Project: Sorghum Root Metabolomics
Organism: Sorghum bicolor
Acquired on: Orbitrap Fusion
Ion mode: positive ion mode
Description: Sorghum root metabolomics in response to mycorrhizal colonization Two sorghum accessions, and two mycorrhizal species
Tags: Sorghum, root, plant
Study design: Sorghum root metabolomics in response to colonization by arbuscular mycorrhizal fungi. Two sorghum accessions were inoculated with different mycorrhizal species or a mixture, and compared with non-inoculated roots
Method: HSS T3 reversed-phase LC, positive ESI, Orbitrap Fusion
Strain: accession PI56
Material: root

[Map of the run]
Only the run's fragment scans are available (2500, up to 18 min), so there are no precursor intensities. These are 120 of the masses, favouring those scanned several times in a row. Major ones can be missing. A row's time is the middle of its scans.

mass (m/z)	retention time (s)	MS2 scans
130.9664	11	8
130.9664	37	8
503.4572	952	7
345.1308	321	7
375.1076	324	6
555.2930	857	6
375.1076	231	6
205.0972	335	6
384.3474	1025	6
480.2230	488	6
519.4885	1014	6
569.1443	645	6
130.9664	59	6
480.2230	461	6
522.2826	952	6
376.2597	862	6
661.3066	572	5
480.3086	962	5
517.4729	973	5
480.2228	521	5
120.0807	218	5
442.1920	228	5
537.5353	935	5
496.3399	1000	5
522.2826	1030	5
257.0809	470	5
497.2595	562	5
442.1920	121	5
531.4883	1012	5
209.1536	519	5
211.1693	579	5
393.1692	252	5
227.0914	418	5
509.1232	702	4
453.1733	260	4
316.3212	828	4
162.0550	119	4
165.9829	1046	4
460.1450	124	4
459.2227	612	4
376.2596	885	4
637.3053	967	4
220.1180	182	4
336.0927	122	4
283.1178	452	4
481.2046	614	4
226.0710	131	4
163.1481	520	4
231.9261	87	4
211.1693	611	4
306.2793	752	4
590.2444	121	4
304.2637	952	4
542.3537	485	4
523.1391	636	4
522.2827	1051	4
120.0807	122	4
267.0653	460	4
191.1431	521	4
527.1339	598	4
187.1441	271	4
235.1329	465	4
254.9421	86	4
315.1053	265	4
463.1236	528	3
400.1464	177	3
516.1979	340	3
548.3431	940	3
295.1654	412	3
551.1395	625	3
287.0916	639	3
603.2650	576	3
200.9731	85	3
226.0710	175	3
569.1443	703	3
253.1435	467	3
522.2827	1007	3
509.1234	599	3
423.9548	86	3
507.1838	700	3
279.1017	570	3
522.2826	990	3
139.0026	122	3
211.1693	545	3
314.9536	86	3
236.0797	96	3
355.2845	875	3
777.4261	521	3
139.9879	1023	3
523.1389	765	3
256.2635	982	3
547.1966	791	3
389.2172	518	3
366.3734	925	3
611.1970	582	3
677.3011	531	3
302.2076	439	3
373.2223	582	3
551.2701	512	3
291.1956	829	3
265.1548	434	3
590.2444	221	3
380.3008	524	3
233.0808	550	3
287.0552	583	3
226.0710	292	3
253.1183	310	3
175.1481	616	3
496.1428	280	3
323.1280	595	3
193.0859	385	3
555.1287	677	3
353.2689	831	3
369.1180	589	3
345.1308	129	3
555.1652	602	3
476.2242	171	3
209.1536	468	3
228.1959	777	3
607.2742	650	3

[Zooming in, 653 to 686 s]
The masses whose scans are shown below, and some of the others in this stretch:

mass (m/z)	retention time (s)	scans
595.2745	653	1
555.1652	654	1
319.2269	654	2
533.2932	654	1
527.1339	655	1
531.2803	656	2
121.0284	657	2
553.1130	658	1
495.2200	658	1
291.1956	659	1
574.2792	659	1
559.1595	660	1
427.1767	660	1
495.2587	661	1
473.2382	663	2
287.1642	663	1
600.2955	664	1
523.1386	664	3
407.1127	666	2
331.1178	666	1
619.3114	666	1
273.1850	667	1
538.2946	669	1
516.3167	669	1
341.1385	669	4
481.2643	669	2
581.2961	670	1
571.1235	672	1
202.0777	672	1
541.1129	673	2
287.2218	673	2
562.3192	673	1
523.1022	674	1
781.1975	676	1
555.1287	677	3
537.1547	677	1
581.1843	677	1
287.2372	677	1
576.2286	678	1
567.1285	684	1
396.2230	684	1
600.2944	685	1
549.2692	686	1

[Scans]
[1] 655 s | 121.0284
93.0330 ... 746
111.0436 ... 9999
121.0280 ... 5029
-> Ion formula C7H5O2+; adduct and structure open.

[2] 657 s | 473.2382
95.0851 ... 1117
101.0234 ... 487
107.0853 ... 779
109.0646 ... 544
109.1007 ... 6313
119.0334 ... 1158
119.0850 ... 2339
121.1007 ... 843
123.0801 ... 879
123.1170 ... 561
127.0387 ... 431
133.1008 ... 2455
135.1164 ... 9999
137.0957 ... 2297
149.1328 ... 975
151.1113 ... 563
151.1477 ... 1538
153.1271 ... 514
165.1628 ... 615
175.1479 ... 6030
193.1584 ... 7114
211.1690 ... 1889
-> Ion formula C23H37O10+; adduct and structure open. (p = 0.99). Class: Fatty Acyls.
Fragment ions:
- m/z 95.0851 C7H11+
- m/z 101.0234 C4H5O3+
- m/z 107.0853 C8H11+
- m/z 109.0646 C7H9O+
- m/z 109.1007 C8H13+
- m/z 119.0334 C4H7O4+
- m/z 119.0850 C9H11+
- m/z 121.1007 C9H13+
- m/z 123.0801 C8H11O+
- m/z 123.1170 C9H15+
- m/z 127.0387 C6H7O3+
- m/z 133.1008 C10H13+
- m/z 135.1164 C10H15+
- m/z 137.0957 C9H13O+
- m/z 149.1328 C11H17+
- m/z 151.1113 C10H15O+
- m/z 151.1477 C11H19+
- m/z 153.1271 C10H17O+
- m/z 165.1628 C12H21+
- m/z 175.1479 C13H19+
- m/z 193.1584 C13H21O+
- m/z 211.1690 C13H23O2+

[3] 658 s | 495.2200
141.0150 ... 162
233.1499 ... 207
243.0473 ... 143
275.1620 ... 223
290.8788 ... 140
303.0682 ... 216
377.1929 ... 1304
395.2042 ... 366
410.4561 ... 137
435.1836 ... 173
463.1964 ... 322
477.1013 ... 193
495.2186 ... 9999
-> C23H36NaO10+; most likely C23H36O10 as [M+Na]+. No structure assigned. (p = 0.93).
Fragment ions:
- m/z 141.0150 C4H6NaO4+
- m/z 233.1499 C13H22NaO2+
- m/z 243.0473 C8H12NaO7+
- m/z 275.1620 C15H24NaO3+
- m/z 303.0682 C10H16NaO9+
- m/z 377.1929 C19H30NaO6+
- m/z 395.2042 C21H31O7+
- m/z 495.2186 precursor

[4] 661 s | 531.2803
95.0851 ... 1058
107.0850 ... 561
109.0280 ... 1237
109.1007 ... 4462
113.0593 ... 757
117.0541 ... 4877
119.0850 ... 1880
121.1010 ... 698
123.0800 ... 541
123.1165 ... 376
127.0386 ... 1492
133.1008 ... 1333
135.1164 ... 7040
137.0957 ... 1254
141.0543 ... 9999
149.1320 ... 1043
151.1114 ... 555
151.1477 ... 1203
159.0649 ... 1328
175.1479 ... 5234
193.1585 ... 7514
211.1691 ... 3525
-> Ion formula C26H43O11+; adduct and structure open. (p = 0.99).
Fragment ions:
- m/z 95.0851 C7H11+
- m/z 107.0850 C8H11+
- m/z 109.0280 C6H5O2+
- m/z 109.1007 C8H13+
- m/z 113.0593 C6H9O2+
- m/z 117.0541 C5H9O3+
- m/z 119.0850 C9H11+
- m/z 121.1010 C9H13+
- m/z 123.0800 C8H11O+
- m/z 127.0386 C6H7O3+
- m/z 133.1008 C10H13+
- m/z 135.1164 C10H15+
- m/z 137.0957 C9H13O+
- m/z 141.0543 C7H9O3+
- m/z 149.1320 C11H17+
- m/z 151.1114 C10H15O+
- m/z 151.1477 C11H19+
- m/z 159.0649 C7H11O4+
- m/z 175.1479 C13H19+
- m/z 193.1585 C13H21O+
- m/z 211.1691 C13H23O2+

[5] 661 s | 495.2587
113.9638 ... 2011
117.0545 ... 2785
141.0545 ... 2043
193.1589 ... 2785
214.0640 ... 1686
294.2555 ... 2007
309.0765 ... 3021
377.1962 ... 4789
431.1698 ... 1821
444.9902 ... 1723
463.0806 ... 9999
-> By mass alone: 141.0545 C7H9O3+, 117.0545 C5H9O3+.

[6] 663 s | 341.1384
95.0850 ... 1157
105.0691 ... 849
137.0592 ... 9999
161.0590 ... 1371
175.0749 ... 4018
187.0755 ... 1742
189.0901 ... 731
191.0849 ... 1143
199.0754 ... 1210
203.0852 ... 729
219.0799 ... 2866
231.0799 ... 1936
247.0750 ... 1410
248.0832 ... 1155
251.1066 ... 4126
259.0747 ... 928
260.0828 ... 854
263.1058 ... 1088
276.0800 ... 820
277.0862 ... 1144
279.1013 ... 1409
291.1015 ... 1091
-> Ion formula C20H21O5+; adduct and structure open. (p = 1.00).
Fragment ions:
- m/z 95.0850 C7H11+
- m/z 105.0691 C8H9+
- m/z 137.0592 C8H9O2+
- m/z 161.0590 C10H9O2+
- m/z 175.0749 C11H11O2+
- m/z 187.0755 C12H11O2+
- m/z 189.0901 C12H13O2+
- m/z 191.0849 C15H11+
- m/z 199.0754 C13H11O2+
- m/z 203.0852 C16H11+
- m/z 219.0799 C16H11O+
- m/z 231.0799 C17H11O+
- m/z 247.0750 C17H11O2+
- m/z 248.0832 C17H12O2+•
- m/z 251.1066 C17H15O2+
- m/z 259.0747 C18H11O2+
- m/z 263.1058 C18H15O2+
- m/z 279.1013 C18H15O3+
- m/z 291.1015 C19H15O3+

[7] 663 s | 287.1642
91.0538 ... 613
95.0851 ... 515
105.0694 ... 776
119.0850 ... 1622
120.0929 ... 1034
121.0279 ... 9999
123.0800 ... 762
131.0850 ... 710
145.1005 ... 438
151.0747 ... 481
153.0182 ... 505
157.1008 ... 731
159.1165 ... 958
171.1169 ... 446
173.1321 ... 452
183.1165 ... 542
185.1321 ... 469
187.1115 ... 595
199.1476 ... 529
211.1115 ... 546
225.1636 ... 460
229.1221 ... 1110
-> Ion formula C18H23O3+; adduct and structure open. (p = 0.99).
Fragment ions:
- m/z 91.0538 C7H7+
- m/z 95.0851 C7H11+
- m/z 105.0694 C8H9+
- m/z 119.0850 C9H11+
- m/z 120.0929 C9H12+•
- m/z 121.0279 C7H5O2+
- m/z 123.0800 C8H11O+
- m/z 131.0850 C10H11+
- m/z 145.1005 C11H13+
- m/z 151.0747 C9H11O2+
- m/z 157.1008 C12H13+
- m/z 159.1165 C12H15+
- m/z 171.1169 C13H15+
- m/z 173.1321 C13H17+
- m/z 183.1165 C14H15+
- m/z 185.1321 C14H17+
- m/z 187.1115 C13H15O+
- m/z 199.1476 C15H19+
- m/z 211.1115 C15H15O+
- m/z 225.1636 C17H21+
- m/z 229.1221 C15H17O2+

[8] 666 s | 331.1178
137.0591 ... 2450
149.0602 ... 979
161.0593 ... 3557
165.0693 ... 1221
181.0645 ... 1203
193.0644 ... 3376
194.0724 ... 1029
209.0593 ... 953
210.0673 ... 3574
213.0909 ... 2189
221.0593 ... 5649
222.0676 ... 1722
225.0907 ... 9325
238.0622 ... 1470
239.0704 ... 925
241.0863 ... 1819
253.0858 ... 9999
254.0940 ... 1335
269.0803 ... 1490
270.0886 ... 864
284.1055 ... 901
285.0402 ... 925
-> C18H19O6+; most likely C18H18O6 as [M+H]+. No structure assigned. (p = 0.94).
Chance of each structure for C18H18O6 [M+H]+:
- 0.34 Ficusal, COc1cc(C2Oc3c(OC)cc(C=O)cc3C2CO)ccc1O
- 0.05 COc1cc(O)cc(C2Oc3c(OC)cc(C=O)cc3C2CO)c1
- 0.05 3,4-bis(4-hydroxy-3-methoxyphenyl)oxolan-2-one, COc1cc(C2COC(=O)C2c2ccc(O)c(OC)c2)ccc1O
- 0.56 none of these
Fragment ions:
- m/z 137.0591 C8H9O2+
- m/z 149.0602 C9H9O2+
- m/z 161.0593 C10H9O2+
- m/z 165.0693 C13H9+
- m/z 181.0645 C13H9O+
- m/z 193.0644 C14H9O+
- m/z 194.0724 C14H10O+•
- m/z 209.0593 C14H9O2+
- m/z 210.0673 C14H10O2+•
- m/z 213.0909 C14H13O2+
- m/z 221.0593 C15H9O2+
- m/z 222.0676 C15H10O2+•
- m/z 225.0907 C15H13O2+
- m/z 238.0622 C15H10O3+•
- m/z 239.0704 C15H11O3+
- m/z 253.0858 C16H13O3+
- m/z 254.0940 C16H14O3+•
- m/z 269.0803 C16H13O4+

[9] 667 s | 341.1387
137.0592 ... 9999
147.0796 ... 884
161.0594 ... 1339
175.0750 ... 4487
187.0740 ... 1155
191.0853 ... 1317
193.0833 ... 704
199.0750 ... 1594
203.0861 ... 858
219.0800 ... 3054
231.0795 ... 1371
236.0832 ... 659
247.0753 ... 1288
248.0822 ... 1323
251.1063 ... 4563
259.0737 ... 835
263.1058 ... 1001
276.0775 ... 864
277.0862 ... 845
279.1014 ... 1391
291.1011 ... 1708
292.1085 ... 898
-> Ion formula C20H21O5+; adduct and structure open. (p = 1.00).
Fragment ions:
- m/z 137.0592 C8H9O2+
- m/z 147.0796 C10H11O+
- m/z 161.0594 C10H9O2+
- m/z 175.0750 C11H11O2+
- m/z 187.0740 C12H11O2+
- m/z 191.0853 C15H11+
- m/z 199.0750 C13H11O2+
- m/z 219.0800 C16H11O+
- m/z 231.0795 C17H11O+
- m/z 247.0753 C17H11O2+
- m/z 248.0822 C17H12O2+•
- m/z 251.1063 C17H15O2+
- m/z 259.0737 C18H11O2+
- m/z 263.1058 C18H15O2+
- m/z 279.1014 C18H15O3+
- m/z 291.1011 C19H15O3+

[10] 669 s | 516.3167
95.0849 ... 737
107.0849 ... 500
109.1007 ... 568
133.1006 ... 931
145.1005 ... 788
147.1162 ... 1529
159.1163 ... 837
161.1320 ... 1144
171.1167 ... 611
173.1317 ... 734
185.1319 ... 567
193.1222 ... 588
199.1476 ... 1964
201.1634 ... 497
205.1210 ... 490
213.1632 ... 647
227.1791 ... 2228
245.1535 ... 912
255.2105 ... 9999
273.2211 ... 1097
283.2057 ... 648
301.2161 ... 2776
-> C26H46NO9+; most likely C26H42O9 as [M+NH4]+. No structure assigned. (p = 0.97).
Fragment ions:
- m/z 95.0849 C7H11+
- m/z 107.0849 C8H11+
- m/z 109.1007 C8H13+
- m/z 133.1006 C10H13+
- m/z 145.1005 C11H13+
- m/z 147.1162 C11H15+
- m/z 159.1163 C12H15+
- m/z 161.1320 C12H17+
- m/z 171.1167 C13H15+
- m/z 173.1317 C13H17+
- m/z 185.1319 C14H17+
- m/z 193.1222 C12H17O2+
- m/z 199.1476 C15H19+
- m/z 201.1634 C15H21+
- m/z 205.1210 C13H17O2+
- m/z 213.1632 C16H21+
- m/z 227.1791 C17H23+
- m/z 245.1535 C16H21O2+
- m/z 255.2105 C19H27+
- m/z 273.2211 C19H29O+
- m/z 283.2057 C20H27O+

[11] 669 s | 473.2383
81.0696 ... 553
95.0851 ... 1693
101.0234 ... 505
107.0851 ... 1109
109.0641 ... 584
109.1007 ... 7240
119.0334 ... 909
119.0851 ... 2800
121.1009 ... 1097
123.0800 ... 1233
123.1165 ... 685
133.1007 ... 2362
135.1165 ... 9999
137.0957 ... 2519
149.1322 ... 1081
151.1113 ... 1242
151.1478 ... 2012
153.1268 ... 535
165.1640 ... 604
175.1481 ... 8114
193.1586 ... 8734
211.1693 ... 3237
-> Appears at about the same time as scan 3, and the two masses fit one molecule, C23H36O10, as [M+Na]+ there and [M+H]+ here. The ion is then C23H37O10+.
Fragment ions:
- m/z 81.0696 C6H9+
- m/z 95.0851 C7H11+
- m/z 101.0234 C4H5O3+
- m/z 107.0851 C8H11+
- m/z 109.0641 C7H9O+
- m/z 109.1007 C8H13+
- m/z 119.0334 C4H7O4+
- m/z 119.0851 C9H11+
- m/z 121.1009 C9H13+
- m/z 123.0800 C8H11O+
- m/z 123.1165 C9H15+
- m/z 133.1007 C10H13+
- m/z 135.1165 C10H15+
- m/z 137.0957 C9H13O+
- m/z 149.1322 C11H17+
- m/z 151.1113 C10H15O+
- m/z 151.1478 C11H19+
- m/z 153.1268 C10H17O+
- m/z 165.1640 C12H21+
- m/z 175.1481 C13H19+
- m/z 193.1586 C13H21O+
- m/z 211.1693 C13H23O2+

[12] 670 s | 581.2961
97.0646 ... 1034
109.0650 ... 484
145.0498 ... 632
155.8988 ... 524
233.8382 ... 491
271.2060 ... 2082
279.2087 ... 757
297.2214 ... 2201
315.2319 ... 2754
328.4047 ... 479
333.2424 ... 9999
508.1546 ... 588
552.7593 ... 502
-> C30H45O11+; most likely C30H44O11 as [M+H]+. No structure assigned. (p = 0.93). Class: Steroids and steroid derivatives.
Chance of each structure for C30H44O11 [M+H]+:
- 0.14 CC(OC1OC(COC(=O)CC(=O)O)C(O)C(O)C1O)C1(O)CCC2C3CCC4=CC(=O)CCC4(C)C3CCC21C (in silico)
- 0.86 none of these
Fragment ions:
- m/z 97.0646 C6H9O+
- m/z 109.0650 C7H9O+
- m/z 145.0498 C6H9O4+
- m/z 315.2319 C21H31O2+
- m/z 333.2424 C21H33O3+

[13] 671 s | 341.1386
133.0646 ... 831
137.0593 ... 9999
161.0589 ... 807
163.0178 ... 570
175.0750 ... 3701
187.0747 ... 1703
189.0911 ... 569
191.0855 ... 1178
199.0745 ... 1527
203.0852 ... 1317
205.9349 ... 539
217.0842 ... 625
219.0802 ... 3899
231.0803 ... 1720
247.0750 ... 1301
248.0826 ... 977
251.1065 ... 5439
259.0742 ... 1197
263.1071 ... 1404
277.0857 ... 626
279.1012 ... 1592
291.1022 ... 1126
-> Ion formula C20H21O5+; adduct and structure open. (p = 1.00).
Fragment ions:
- m/z 133.0646 C9H9O+
- m/z 137.0593 C8H9O2+
- m/z 161.0589 C10H9O2+
- m/z 175.0750 C11H11O2+
- m/z 187.0747 C12H11O2+
- m/z 189.0911 C12H13O2+
- m/z 191.0855 C15H11+
- m/z 199.0745 C13H11O2+
- m/z 203.0852 C16H11+
- m/z 219.0802 C16H11O+
- m/z 231.0803 C17H11O+
- m/z 247.0750 C17H11O2+
- m/z 251.1065 C17H15O2+
- m/z 259.0742 C18H11O2+
- m/z 277.0857 C18H13O3+
- m/z 279.1012 C18H15O3+

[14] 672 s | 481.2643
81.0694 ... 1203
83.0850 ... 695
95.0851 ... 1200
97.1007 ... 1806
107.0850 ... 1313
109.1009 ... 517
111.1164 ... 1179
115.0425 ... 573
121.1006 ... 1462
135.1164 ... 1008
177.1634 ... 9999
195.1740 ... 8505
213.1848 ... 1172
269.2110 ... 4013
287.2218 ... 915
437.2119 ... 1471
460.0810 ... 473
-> C22H41O11+; most likely C22H40O11 as [M+H]+. No structure assigned. (p = 0.88). Class: Fatty Acyls.
Fragment ions:
- m/z 81.0694 C6H9+
- m/z 83.0850 C6H11+
- m/z 95.0851 C7H11+
- m/z 97.1007 C7H13+
- m/z 107.0850 C8H11+
- m/z 109.1009 C8H13+
- m/z 111.1164 C8H15+
- m/z 121.1006 C9H13+
- m/z 135.1164 C10H15+
- m/z 177.1634 C13H21+
- m/z 195.1740 C13H23O+
- m/z 213.1848 C13H25O2+
- m/z 269.2110 C16H29O3+
- m/z 287.2218 C16H31O4+

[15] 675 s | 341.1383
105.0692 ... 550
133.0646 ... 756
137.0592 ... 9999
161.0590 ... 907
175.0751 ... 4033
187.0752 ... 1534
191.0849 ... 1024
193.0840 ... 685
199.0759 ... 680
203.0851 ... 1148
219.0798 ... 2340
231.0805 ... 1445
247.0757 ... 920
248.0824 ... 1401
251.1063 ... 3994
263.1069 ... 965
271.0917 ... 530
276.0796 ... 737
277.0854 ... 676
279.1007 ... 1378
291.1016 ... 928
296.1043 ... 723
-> Ion formula C20H21O5+; adduct and structure open. (p = 1.00).
Chance of each structure for C20H22O6 [M+H-H2O]+:
- 0.09 Dehydrodiconiferyl alcohol, COc1cc(C2Oc3c(OC)cc(C=CCO)cc3C2CO)ccc1O
- 0.03 COc1cc(C2Oc3cc(C=CCO)cc(OC)c3C2CO)ccc1O
- 0.88 none of these
Fragment ions:
- m/z 105.0692 C8H9+
- m/z 133.0646 C9H9O+
- m/z 137.0592 C8H9O2+
- m/z 161.0590 C10H9O2+
- m/z 175.0751 C11H11O2+
- m/z 187.0752 C12H11O2+
- m/z 191.0849 C15H11+
- m/z 203.0851 C16H11+
- m/z 219.0798 C16H11O+
- m/z 231.0805 C17H11O+
- m/z 248.0824 C17H12O2+•
- m/z 251.1063 C17H15O2+
- m/z 263.1069 C18H15O2+
- m/z 277.0854 C18H13O3+
- m/z 279.1007 C18H15O3+
- m/z 291.1016 C19H15O3+

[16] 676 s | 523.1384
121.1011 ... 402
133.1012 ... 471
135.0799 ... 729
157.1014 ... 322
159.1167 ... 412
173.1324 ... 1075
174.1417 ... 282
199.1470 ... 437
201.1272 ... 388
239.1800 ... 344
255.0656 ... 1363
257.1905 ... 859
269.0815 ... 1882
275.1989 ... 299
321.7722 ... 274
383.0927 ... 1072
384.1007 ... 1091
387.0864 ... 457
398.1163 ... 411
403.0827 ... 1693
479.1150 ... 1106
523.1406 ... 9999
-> By mass alone: 173.1324 C13H17+, 159.1167 C12H15+, 135.0799 C9H11O+, 133.1012 C10H13+, 121.1011 C9H13+.

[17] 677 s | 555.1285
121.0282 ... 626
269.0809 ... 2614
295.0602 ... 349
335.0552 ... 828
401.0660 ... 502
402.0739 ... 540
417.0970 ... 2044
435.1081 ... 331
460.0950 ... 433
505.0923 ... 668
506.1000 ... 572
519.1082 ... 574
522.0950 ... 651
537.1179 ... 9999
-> C31H23O10+; most likely C31H22O10 as [M+H]+. No structure assigned. (p = 0.96).
Fragment ions:
- m/z 121.0282 C7H5O2+
- m/z 269.0809 C16H13O4+
- m/z 537.1179 C31H21O9+

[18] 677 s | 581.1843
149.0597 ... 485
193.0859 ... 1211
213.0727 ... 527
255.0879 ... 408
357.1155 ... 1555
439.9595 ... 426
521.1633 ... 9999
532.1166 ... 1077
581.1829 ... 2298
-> C25H34NaO14+; most likely C25H34O14 as [M+Na]+. No structure assigned. (p = 0.97).
Fragment ions:
- m/z 149.0597 C9H9O2+
- m/z 193.0859 C11H13O3+
- m/z 213.0727 C8H14NaO5+
- m/z 357.1155 C14H22NaO9+
- m/z 521.1633 C25H29O12+
- m/z 581.1829 precursor

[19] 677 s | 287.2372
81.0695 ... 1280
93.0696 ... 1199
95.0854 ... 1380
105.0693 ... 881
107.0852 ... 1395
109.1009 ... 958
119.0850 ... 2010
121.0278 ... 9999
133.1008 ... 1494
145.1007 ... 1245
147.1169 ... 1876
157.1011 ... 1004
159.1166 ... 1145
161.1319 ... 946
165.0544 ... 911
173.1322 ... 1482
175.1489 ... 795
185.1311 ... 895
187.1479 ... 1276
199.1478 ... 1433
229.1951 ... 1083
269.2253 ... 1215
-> Ion formula C20H31O+; adduct and structure open. (p = 1.00).
Fragment ions:
- m/z 81.0695 C6H9+
- m/z 93.0696 C7H9+
- m/z 95.0854 C7H11+
- m/z 105.0693 C8H9+
- m/z 107.0852 C8H11+
- m/z 109.1009 C8H13+
- m/z 119.0850 C9H11+
- m/z 133.1008 C10H13+
- m/z 145.1007 C11H13+
- m/z 147.1169 C11H15+
- m/z 157.1011 C12H13+
- m/z 159.1166 C12H15+
- m/z 161.1319 C12H17+
- m/z 173.1322 C13H17+
- m/z 185.1311 C14H17+
- m/z 187.1479 C14H19+
- m/z 199.1478 C15H19+
- m/z 229.1951 C17H25+
- m/z 269.2253 C20H29+

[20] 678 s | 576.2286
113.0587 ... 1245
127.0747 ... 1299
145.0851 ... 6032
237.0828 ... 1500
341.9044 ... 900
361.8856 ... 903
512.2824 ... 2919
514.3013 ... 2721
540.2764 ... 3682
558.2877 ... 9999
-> Appears at about the same time as scan 18, and together they fit one molecule, C25H34O14, as [M+Na]+ there and [M+NH4]+ here. That would make the ion C25H38NO14+.

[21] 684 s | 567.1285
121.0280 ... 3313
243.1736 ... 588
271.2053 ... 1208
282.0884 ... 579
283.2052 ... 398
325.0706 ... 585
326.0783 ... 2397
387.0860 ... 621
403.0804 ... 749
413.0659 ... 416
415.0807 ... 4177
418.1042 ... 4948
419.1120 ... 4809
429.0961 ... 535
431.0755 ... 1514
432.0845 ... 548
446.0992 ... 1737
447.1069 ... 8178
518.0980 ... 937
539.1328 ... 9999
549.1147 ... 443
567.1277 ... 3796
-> C32H23O10+; most likely C32H22O10 as [M+H]+. No structure assigned. (p = 0.75).
Fragment ions:
- m/z 121.0280 C7H5O2+
- m/z 325.0706 C18H13O6+
- m/z 326.0783 C18H14O6+•
- m/z 387.0860 C23H15O6+
- m/z 403.0804 C23H15O7+
- m/z 415.0807 C24H15O7+
- m/z 418.1042 C24H18O7+•
- m/z 419.1120 C24H19O7+
- m/z 429.0961 C25H17O7+
- m/z 431.0755 C24H15O8+
- m/z 446.0992 C25H18O8+•
- m/z 447.1069 C25H19O8+
- m/z 539.1328 C31H23O9+
- m/z 567.1277 precursor

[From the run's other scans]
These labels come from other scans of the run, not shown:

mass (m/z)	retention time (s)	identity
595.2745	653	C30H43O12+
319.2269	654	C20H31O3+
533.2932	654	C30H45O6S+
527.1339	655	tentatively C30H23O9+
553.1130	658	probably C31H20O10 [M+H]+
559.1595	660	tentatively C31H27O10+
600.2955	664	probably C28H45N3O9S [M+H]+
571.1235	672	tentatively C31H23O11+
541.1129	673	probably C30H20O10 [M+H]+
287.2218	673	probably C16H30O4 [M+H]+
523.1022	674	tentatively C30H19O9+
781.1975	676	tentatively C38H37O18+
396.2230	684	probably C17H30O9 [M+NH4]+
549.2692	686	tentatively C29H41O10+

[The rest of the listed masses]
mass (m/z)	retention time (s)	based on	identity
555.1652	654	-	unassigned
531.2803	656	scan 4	C26H43O11+
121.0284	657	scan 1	probably C7H5O2+
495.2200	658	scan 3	probably C23H36O10 [M+Na]+
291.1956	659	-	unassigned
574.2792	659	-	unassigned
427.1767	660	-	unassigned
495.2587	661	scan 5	unassigned
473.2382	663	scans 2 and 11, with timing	probably [M+H]+ of the molecule that gives 495.2200 (C23H36O10)
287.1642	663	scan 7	C18H23O3+
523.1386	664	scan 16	unassigned
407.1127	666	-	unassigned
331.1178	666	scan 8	probably C18H18O6 [M+H]+
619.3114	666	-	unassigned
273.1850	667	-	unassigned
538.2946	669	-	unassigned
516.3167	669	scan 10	probably C26H42O9 [M+NH4]+
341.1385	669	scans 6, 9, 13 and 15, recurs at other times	C20H21O5+ (perhaps background, or a peak's tail)
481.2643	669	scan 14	probably C22H40O11 [M+H]+
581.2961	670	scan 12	probably C30H44O11 [M+H]+
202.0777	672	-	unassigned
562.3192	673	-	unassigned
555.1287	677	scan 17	probably C31H22O10 [M+H]+
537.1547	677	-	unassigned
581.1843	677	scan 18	probably C25H34O14 [M+Na]+
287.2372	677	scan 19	C20H31O+
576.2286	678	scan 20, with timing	probably [M+NH4]+ of the molecule that gives 581.1843 (C25H34O14)
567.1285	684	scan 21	probably C32H22O10 [M+H]+
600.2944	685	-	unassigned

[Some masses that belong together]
- At 658 s, 2 masses probably come from one molecule, C23H36O10: 495.2200 [M+Na]+ and 473.2382 [M+H]+.
- At 677 s, 2 masses probably come from one molecule, C25H34O14: 581.1843 [M+Na]+ and 576.2286 [M+NH4]+.